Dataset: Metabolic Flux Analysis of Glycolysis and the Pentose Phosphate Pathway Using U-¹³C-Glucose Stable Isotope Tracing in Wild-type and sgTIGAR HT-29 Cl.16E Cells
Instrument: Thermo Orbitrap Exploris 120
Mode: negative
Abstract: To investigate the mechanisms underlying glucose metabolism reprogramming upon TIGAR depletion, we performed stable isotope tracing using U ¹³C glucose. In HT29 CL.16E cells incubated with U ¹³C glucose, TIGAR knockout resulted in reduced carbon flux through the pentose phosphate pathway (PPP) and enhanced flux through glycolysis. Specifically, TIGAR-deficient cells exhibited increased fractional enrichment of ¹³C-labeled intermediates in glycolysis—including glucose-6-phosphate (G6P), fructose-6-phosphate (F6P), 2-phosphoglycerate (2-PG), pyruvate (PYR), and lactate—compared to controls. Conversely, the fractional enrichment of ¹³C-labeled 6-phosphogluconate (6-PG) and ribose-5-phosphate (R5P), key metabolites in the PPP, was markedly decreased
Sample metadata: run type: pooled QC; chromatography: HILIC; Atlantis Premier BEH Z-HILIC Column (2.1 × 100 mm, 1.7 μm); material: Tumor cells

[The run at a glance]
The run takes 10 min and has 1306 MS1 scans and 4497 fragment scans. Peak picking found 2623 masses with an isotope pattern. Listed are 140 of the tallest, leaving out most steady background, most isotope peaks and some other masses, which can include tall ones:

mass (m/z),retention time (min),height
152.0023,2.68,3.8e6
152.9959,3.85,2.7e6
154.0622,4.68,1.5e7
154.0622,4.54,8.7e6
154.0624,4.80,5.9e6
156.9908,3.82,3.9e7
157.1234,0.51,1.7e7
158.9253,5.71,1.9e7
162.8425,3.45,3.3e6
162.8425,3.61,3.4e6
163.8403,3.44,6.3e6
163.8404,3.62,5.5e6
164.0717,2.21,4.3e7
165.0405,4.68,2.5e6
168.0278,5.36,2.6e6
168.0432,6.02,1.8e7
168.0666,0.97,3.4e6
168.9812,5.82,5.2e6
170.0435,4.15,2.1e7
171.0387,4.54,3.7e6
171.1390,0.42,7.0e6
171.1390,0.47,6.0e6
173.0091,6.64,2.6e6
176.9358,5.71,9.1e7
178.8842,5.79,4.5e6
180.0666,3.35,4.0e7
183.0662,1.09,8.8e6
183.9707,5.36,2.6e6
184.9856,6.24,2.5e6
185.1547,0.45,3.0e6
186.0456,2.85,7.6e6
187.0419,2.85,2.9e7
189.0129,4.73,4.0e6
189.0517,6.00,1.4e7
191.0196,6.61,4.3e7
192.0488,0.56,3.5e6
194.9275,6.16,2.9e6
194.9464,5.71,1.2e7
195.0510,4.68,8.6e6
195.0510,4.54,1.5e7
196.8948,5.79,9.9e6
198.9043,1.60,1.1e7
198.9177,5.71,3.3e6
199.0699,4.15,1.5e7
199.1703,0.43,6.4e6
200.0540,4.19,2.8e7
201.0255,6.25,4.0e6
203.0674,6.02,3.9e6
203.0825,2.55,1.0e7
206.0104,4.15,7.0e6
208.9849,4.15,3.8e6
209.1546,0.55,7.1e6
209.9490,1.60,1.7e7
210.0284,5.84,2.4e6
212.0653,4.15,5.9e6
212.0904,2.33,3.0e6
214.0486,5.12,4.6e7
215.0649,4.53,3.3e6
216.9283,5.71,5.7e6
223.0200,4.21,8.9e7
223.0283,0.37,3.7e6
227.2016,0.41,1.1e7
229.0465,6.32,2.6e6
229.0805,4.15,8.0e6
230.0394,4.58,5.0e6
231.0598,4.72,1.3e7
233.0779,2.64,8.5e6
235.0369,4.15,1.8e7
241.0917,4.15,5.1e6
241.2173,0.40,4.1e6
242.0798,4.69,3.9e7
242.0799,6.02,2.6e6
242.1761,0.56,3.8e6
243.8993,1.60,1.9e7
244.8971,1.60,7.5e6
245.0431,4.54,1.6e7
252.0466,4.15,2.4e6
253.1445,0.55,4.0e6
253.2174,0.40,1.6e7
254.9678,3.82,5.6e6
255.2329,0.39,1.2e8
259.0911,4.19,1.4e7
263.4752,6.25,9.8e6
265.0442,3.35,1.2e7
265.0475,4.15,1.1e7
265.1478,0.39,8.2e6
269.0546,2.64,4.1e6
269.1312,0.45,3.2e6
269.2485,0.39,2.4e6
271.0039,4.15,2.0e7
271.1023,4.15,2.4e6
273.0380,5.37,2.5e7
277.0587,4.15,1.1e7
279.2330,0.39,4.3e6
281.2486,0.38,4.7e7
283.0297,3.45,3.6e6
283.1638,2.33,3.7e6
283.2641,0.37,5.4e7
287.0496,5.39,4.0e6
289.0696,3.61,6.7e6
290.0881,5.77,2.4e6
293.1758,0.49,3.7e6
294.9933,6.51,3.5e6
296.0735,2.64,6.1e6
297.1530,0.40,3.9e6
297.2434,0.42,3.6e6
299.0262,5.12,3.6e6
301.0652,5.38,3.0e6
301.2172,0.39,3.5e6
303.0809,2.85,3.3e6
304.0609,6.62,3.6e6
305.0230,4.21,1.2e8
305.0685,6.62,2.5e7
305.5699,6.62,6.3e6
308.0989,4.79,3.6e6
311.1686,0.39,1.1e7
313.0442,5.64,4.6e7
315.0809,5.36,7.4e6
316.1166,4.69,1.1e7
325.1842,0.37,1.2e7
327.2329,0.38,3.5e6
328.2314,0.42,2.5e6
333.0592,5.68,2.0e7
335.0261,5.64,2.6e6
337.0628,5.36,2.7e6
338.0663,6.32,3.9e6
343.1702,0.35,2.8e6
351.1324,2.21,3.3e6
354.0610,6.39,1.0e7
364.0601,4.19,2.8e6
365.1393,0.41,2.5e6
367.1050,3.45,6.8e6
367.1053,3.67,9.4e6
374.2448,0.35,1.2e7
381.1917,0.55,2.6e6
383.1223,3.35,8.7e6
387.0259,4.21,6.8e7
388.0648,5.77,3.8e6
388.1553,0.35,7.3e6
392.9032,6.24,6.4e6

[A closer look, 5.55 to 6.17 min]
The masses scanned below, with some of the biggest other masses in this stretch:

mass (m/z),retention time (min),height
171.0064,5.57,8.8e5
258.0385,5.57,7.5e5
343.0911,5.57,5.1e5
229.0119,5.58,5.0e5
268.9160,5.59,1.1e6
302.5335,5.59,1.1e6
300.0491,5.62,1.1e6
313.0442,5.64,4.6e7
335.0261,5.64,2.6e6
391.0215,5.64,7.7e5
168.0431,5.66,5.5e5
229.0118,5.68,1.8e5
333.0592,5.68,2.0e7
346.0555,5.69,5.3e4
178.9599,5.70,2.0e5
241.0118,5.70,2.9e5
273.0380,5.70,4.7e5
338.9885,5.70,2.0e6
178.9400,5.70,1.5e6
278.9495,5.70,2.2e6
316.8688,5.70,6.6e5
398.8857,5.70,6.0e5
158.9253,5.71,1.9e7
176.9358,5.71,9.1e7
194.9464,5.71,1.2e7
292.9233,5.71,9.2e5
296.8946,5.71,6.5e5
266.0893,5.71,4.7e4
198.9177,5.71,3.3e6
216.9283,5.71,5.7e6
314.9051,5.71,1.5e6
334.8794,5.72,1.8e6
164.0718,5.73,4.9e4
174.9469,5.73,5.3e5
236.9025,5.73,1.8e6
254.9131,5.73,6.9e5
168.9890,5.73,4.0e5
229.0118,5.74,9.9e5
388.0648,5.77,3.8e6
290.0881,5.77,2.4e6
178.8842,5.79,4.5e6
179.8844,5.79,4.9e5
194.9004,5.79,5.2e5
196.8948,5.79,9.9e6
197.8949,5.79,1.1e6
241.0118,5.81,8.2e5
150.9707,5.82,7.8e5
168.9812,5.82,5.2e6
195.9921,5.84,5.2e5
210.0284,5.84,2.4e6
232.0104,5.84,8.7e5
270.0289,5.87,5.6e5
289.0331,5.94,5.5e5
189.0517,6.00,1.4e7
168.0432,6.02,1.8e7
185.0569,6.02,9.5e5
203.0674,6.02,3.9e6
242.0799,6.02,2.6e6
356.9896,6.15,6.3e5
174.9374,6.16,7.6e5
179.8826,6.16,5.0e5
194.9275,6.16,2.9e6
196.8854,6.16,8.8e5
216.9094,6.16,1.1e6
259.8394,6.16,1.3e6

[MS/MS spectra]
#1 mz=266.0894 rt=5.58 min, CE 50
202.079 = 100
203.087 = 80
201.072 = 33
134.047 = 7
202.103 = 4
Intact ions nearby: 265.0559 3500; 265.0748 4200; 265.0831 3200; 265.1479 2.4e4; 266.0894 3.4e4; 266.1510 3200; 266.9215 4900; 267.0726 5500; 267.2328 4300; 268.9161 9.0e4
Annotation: Tentative composition C10H12N5O4-. Much of the strong signal is not assigned to this ion.

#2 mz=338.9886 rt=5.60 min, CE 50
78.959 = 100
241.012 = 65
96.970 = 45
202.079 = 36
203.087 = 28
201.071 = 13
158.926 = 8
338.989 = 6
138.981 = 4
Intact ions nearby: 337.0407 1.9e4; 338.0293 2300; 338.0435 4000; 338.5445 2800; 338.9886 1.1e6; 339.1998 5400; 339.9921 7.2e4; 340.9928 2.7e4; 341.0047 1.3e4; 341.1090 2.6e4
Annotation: Tentative composition C6H13O12P2-. Estimated probability 0.54.
Assigned peaks:
- 78.959: O3P-
- 96.970: H2O4P-
- 138.981: C2H4O5P-
- 241.012: C6H10O8P- (loss of H3PO4)
- 338.989: C6H13O12P2- precursor

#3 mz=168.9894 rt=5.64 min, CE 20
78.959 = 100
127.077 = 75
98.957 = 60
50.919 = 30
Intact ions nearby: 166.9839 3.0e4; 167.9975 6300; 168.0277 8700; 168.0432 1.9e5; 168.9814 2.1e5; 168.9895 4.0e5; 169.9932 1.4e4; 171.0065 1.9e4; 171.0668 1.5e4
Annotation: Reads as inorganic or metal-containing ion. Estimated probability 0.65.

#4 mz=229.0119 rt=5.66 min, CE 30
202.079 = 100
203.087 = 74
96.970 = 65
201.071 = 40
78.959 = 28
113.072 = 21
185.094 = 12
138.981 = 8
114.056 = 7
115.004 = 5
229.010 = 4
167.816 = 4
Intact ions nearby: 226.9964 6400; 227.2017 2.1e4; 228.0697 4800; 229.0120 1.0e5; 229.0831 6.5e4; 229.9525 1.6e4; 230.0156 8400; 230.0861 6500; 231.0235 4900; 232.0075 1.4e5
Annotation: Likely formula C5H11O8P ([M-H]-, ion C5H10O8P-). Much of the strong signal is not assigned to this ion.

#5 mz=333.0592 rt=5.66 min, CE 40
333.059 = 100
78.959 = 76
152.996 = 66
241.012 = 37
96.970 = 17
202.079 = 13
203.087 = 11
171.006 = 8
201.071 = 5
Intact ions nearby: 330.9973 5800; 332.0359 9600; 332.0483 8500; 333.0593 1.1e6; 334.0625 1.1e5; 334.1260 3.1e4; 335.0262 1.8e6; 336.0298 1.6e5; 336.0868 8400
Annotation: Likely formula C9H19O11P ([M-H]-, ion C9H18O11P-). Estimated probability 0.98.
Assigned peaks:
- 78.959: O3P-
- 96.970: H2O4P-
- 152.996: C3H6O5P-
- 171.006: C3H8O6P-
- 241.012: C6H10O8P- (loss of C3H8O3)
- 333.059: C9H18O11P- precursor
Possible structures for C9H19O11P [M-H]- (probability):
- Glycerylphosphoinositol, O=P(O)(OCC(O)CO)OC1C(O)C(O)C(O)C(O)C1O 0.49
- O=P(O)(OCC(O)CO)OC1OC(CO)C(O)C(O)C1O 0.07
- O=P(O)(OC(CO)CO)OC1C(O)C(O)C(O)C(O)C1O (in silico) 0.03
- something else 0.41

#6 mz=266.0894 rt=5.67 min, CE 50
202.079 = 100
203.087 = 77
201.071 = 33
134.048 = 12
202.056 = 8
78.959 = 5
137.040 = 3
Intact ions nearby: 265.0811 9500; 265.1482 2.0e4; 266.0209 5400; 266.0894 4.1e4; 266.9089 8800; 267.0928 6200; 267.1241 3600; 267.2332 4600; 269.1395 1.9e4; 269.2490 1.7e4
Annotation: Tentative composition C10H12N5O4-. Much of the strong signal is not assigned to this ion.

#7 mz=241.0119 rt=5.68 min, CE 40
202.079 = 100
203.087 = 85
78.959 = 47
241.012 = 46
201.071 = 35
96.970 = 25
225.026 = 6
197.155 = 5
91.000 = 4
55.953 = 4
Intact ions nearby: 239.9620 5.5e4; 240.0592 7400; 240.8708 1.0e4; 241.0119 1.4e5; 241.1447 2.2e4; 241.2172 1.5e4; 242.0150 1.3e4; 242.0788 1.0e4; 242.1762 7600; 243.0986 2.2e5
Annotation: Appears at about the same time as scan 2, which has this ion among its fragments, so it may be a piece broken off in the ion source. Going by this scan only: Likely formula C6H11O8P ([M-H]-, ion C6H10O8P-). Much of the strong signal is not assigned to this ion.

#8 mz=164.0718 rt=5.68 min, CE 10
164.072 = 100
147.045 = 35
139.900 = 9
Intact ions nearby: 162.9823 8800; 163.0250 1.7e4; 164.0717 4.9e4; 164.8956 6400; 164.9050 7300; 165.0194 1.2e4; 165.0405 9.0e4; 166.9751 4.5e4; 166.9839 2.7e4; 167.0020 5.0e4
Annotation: Likely formula C9H11NO2 ([M-H]-, ion C9H10NO2-). A better scan would help confirm this. Estimated probability 0.90.
Assigned peaks:
- 147.045: C9H7O2- (loss of NH3)
- 164.072: C9H10NO2- precursor
Possible structures for C9H11NO2 [M-H]- (probability):
- Phenylalanine, NC(Cc1ccccc1)C(=O)O 0.11
- something else 0.89

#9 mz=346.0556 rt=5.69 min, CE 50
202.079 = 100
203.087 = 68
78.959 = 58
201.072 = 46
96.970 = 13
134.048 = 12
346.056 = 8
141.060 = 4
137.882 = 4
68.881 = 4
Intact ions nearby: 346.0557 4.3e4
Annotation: Tentative composition C10H13N5O7P-. Much of the strong signal is not assigned to this ion.

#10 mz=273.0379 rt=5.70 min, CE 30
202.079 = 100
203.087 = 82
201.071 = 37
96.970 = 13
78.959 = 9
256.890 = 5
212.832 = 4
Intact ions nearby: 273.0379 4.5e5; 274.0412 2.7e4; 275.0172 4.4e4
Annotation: Composition C7H14O9P-; not identified further. This ion alone may not settle the call. Much of the strong signal is not assigned to this ion.

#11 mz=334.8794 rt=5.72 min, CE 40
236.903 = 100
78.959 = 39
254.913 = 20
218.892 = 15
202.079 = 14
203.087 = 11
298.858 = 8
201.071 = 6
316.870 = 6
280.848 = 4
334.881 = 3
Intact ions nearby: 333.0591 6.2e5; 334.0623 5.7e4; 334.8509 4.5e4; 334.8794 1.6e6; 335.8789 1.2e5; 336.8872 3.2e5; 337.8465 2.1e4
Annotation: Reads as inorganic or metal-containing ion. Estimated probability 0.80.

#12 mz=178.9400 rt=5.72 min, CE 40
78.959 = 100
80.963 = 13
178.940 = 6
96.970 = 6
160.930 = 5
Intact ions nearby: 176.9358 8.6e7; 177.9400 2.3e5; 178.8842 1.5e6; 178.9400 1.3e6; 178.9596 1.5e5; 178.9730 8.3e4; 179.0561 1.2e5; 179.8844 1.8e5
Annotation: Reads as inorganic or metal-containing ion. Estimated probability 0.80. The spectrum may be mixed.

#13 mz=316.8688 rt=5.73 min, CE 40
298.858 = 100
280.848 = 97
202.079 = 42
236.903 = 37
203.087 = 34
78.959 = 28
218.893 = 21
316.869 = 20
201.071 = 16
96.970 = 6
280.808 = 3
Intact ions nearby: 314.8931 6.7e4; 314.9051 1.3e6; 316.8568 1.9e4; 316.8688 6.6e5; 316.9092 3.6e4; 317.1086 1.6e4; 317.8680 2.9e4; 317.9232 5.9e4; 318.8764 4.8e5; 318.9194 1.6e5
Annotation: Reads as inorganic or metal-containing ion. Estimated probability 0.80.

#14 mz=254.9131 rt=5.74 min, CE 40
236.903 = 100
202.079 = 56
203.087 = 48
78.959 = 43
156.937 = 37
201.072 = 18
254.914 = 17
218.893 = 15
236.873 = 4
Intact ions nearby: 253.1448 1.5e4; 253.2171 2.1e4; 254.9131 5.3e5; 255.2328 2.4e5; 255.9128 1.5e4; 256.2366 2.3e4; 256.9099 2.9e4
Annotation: Reads as inorganic or metal-containing ion. Estimated probability 0.80.

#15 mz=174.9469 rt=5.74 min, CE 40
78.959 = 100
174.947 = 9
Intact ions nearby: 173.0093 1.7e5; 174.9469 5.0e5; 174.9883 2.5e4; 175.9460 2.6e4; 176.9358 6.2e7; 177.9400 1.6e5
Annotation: Reads as inorganic or metal-containing ion. Estimated probability 0.80.

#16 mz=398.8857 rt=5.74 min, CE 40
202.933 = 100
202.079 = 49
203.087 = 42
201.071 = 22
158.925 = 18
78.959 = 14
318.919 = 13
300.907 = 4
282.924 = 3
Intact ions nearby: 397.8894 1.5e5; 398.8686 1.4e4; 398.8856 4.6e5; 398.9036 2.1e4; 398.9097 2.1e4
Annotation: Reads as inorganic or metal-containing ion. Estimated probability 0.80.

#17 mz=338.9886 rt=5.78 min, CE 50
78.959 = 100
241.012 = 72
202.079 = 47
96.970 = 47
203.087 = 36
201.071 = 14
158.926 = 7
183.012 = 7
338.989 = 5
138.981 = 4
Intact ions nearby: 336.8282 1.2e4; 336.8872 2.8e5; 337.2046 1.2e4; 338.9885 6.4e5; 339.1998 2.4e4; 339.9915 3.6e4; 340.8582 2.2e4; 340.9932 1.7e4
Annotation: Tentative composition C6H13O12P2-. Estimated probability 0.54.
Assigned peaks:
- 78.959: O3P-
- 96.970: H2O4P-
- 138.981: C2H4O5P-
- 241.012: C6H10O8P- (loss of H3PO4)
- 338.989: C6H13O12P2- precursor

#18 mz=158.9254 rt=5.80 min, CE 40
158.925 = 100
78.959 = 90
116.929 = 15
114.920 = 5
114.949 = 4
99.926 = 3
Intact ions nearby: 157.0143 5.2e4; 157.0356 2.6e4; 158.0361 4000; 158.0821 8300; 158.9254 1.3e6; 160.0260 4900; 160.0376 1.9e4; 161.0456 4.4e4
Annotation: Reads as inorganic or metal-containing ion. Estimated probability 0.80.

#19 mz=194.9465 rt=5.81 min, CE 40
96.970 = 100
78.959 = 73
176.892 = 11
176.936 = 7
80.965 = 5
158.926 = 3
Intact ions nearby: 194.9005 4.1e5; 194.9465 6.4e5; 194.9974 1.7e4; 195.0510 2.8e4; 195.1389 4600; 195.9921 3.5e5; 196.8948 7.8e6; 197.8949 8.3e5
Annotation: Reads as inorganic or metal-containing ion. Estimated probability 0.80.

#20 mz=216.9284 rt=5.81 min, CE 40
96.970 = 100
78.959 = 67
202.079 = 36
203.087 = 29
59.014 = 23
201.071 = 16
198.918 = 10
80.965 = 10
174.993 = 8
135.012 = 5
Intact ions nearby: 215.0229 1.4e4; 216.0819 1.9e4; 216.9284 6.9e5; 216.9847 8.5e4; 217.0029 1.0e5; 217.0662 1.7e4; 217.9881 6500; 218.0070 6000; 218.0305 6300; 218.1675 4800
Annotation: Reads as inorganic or metal-containing ion. Estimated probability 0.80.

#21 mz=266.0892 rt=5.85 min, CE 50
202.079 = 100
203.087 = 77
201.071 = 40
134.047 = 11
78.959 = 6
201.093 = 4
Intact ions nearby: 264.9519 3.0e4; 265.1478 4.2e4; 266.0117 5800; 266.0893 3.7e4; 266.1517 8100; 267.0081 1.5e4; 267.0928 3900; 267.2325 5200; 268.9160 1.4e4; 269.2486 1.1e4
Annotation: Tentative composition C10H12N5O4-. Much of the strong signal is not assigned to this ion.

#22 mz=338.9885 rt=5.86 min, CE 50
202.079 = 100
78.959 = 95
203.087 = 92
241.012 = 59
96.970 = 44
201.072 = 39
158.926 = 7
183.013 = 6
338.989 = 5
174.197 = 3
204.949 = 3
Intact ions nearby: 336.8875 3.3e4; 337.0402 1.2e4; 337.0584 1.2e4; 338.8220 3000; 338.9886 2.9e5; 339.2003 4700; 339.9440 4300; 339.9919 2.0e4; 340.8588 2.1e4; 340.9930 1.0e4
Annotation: Tentative composition C6H13O12P2-. Much of the strong signal is not assigned to this ion.

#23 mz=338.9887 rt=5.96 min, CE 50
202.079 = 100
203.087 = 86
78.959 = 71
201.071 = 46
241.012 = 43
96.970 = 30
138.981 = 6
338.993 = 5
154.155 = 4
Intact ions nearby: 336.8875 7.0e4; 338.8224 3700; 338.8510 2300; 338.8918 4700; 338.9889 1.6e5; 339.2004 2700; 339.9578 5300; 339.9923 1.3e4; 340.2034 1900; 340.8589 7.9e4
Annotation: Tentative composition C6H13O12P2-. Much of the strong signal is not assigned to this ion.

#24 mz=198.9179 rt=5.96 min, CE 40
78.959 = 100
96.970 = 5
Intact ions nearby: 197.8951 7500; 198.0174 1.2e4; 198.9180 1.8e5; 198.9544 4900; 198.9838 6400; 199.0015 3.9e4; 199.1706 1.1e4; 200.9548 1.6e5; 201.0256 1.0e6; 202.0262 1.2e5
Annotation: Reads as inorganic or metal-containing ion. Estimated probability 0.65.

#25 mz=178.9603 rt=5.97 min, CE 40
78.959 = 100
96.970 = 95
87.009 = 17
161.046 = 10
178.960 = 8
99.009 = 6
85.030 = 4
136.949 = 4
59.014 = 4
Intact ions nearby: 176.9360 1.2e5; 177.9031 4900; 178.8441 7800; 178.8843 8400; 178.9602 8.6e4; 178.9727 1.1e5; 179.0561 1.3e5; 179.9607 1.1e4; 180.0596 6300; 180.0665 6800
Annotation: Reads as inorganic or metal-containing ion. Estimated probability 0.80. The spectrum may be mixed.

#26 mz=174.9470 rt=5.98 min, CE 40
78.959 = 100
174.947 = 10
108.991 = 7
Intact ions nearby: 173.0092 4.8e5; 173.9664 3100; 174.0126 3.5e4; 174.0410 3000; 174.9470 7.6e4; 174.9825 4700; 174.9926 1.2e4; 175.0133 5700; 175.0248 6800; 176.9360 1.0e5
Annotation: Reads as inorganic or metal-containing ion. Estimated probability 0.80.

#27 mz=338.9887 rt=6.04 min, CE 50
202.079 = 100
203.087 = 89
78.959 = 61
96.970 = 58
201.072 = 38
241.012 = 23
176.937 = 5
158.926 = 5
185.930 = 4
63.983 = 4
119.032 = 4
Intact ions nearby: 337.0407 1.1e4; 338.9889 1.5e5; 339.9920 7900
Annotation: Tentative composition C6H13O12P2-. Much of the strong signal is not assigned to this ion.

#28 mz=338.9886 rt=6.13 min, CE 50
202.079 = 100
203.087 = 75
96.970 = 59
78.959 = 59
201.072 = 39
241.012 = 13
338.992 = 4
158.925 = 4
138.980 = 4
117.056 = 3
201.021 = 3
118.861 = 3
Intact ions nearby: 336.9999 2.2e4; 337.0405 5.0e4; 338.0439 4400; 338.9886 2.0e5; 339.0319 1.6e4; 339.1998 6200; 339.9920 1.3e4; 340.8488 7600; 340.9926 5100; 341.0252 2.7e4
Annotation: Tentative composition C6H13O12P2-. Much of the strong signal is not assigned to this ion.

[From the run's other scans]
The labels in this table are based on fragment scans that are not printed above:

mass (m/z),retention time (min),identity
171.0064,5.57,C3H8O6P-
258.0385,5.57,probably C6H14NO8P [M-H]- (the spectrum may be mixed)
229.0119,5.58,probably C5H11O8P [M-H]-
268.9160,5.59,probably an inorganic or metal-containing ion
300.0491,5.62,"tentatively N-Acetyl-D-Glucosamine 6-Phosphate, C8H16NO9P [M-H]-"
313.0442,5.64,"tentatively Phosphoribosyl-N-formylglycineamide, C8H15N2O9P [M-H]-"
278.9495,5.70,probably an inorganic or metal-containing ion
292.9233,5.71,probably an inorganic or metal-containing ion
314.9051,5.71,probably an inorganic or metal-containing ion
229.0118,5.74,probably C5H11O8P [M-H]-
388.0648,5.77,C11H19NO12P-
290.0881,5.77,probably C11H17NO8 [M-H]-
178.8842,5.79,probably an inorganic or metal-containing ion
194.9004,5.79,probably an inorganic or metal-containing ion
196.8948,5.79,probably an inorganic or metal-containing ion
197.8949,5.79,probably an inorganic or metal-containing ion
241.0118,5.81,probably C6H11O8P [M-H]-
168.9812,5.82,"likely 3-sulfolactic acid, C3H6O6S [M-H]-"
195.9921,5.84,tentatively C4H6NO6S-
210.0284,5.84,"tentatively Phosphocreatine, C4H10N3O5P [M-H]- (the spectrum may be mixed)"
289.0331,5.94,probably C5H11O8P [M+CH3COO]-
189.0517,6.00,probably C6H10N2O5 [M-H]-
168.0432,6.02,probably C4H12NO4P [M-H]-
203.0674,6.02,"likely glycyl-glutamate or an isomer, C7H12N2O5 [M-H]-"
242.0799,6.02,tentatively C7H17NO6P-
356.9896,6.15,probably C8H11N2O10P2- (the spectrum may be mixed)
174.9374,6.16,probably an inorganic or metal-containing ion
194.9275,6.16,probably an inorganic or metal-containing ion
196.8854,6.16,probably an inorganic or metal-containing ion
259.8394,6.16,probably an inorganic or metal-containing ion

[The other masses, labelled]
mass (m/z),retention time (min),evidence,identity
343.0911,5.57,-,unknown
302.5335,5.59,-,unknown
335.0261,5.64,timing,probably [M+Na-2H]- of the molecule that gives 313.0442 (tentatively Phosphoribosyl-N-formylglycineamide)
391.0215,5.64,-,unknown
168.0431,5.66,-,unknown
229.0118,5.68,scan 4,probably C5H11O8P [M-H]- (the spectrum may be mixed)
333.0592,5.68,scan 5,probably C9H19O11P [M-H]-
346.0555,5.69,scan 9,tentatively C10H13N5O7P- (the spectrum may be mixed)
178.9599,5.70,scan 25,probably an inorganic or metal-containing ion
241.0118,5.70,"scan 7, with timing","C6H10O8P-, probably an in-source fragment of the molecule that gives 338.9885 (tentatively C6H13O12P2-)"
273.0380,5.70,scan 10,probably C7H14O9P- (the spectrum may be mixed)
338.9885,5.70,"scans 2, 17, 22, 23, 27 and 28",tentatively C6H13O12P2-
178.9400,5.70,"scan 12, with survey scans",probably an isotope peak of 176.9358
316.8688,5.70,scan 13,probably an inorganic or metal-containing ion
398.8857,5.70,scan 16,probably an inorganic or metal-containing ion
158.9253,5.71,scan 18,probably an inorganic or metal-containing ion
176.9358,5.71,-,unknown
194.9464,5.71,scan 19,probably an inorganic or metal-containing ion
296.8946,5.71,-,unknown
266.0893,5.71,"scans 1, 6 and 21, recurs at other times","tentatively C10H12N5O4- (the spectrum may be mixed) (perhaps background, or a peak's tail)"
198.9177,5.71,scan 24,probably an inorganic or metal-containing ion
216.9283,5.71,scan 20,probably an inorganic or metal-containing ion
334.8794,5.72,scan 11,probably an inorganic or metal-containing ion
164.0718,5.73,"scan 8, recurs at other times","probably C9H11NO2 [M-H]- (perhaps background, or a peak's tail)"
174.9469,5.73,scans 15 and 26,probably an inorganic or metal-containing ion
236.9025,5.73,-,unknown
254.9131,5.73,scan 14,probably an inorganic or metal-containing ion
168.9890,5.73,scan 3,probably an inorganic or metal-containing ion
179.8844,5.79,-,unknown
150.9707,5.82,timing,probably [M-H-H2O]- of the molecule that gives 168.9812 (likely 3-sulfolactic acid)
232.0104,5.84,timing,probably [M+Na-2H]- of the molecule that gives 210.0284 (tentatively Phosphocreatine)
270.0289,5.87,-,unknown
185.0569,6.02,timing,probably [M-H-H2O]- of the molecule that gives 203.0674 (likely glycyl-glutamate or an isomer)
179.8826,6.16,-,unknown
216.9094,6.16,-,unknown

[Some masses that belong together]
- At 5.64 min, 2 masses probably come from one molecule, tentatively Phosphoribosyl-N-formylglycineamide (C8H15N2O9P): 313.0442 [M-H]- and 335.0261 [M+Na-2H]-.
- At 5.82 min, 2 masses probably come from one molecule, likely 3-sulfolactic acid (C3H6O6S): 168.9812 [M-H]- and 150.9707 [M-H-H2O]-.
- At 5.84 min, 2 masses probably come from one molecule, tentatively Phosphocreatine (C4H10N3O5P): 210.0284 [M-H]- and 232.0104 [M+Na-2H]-.
- At 6.02 min, 2 masses probably come from one molecule, likely glycyl-glutamate or an isomer (C7H12N2O5): 203.0674 [M-H]- and 185.0569 [M-H-H2O]-.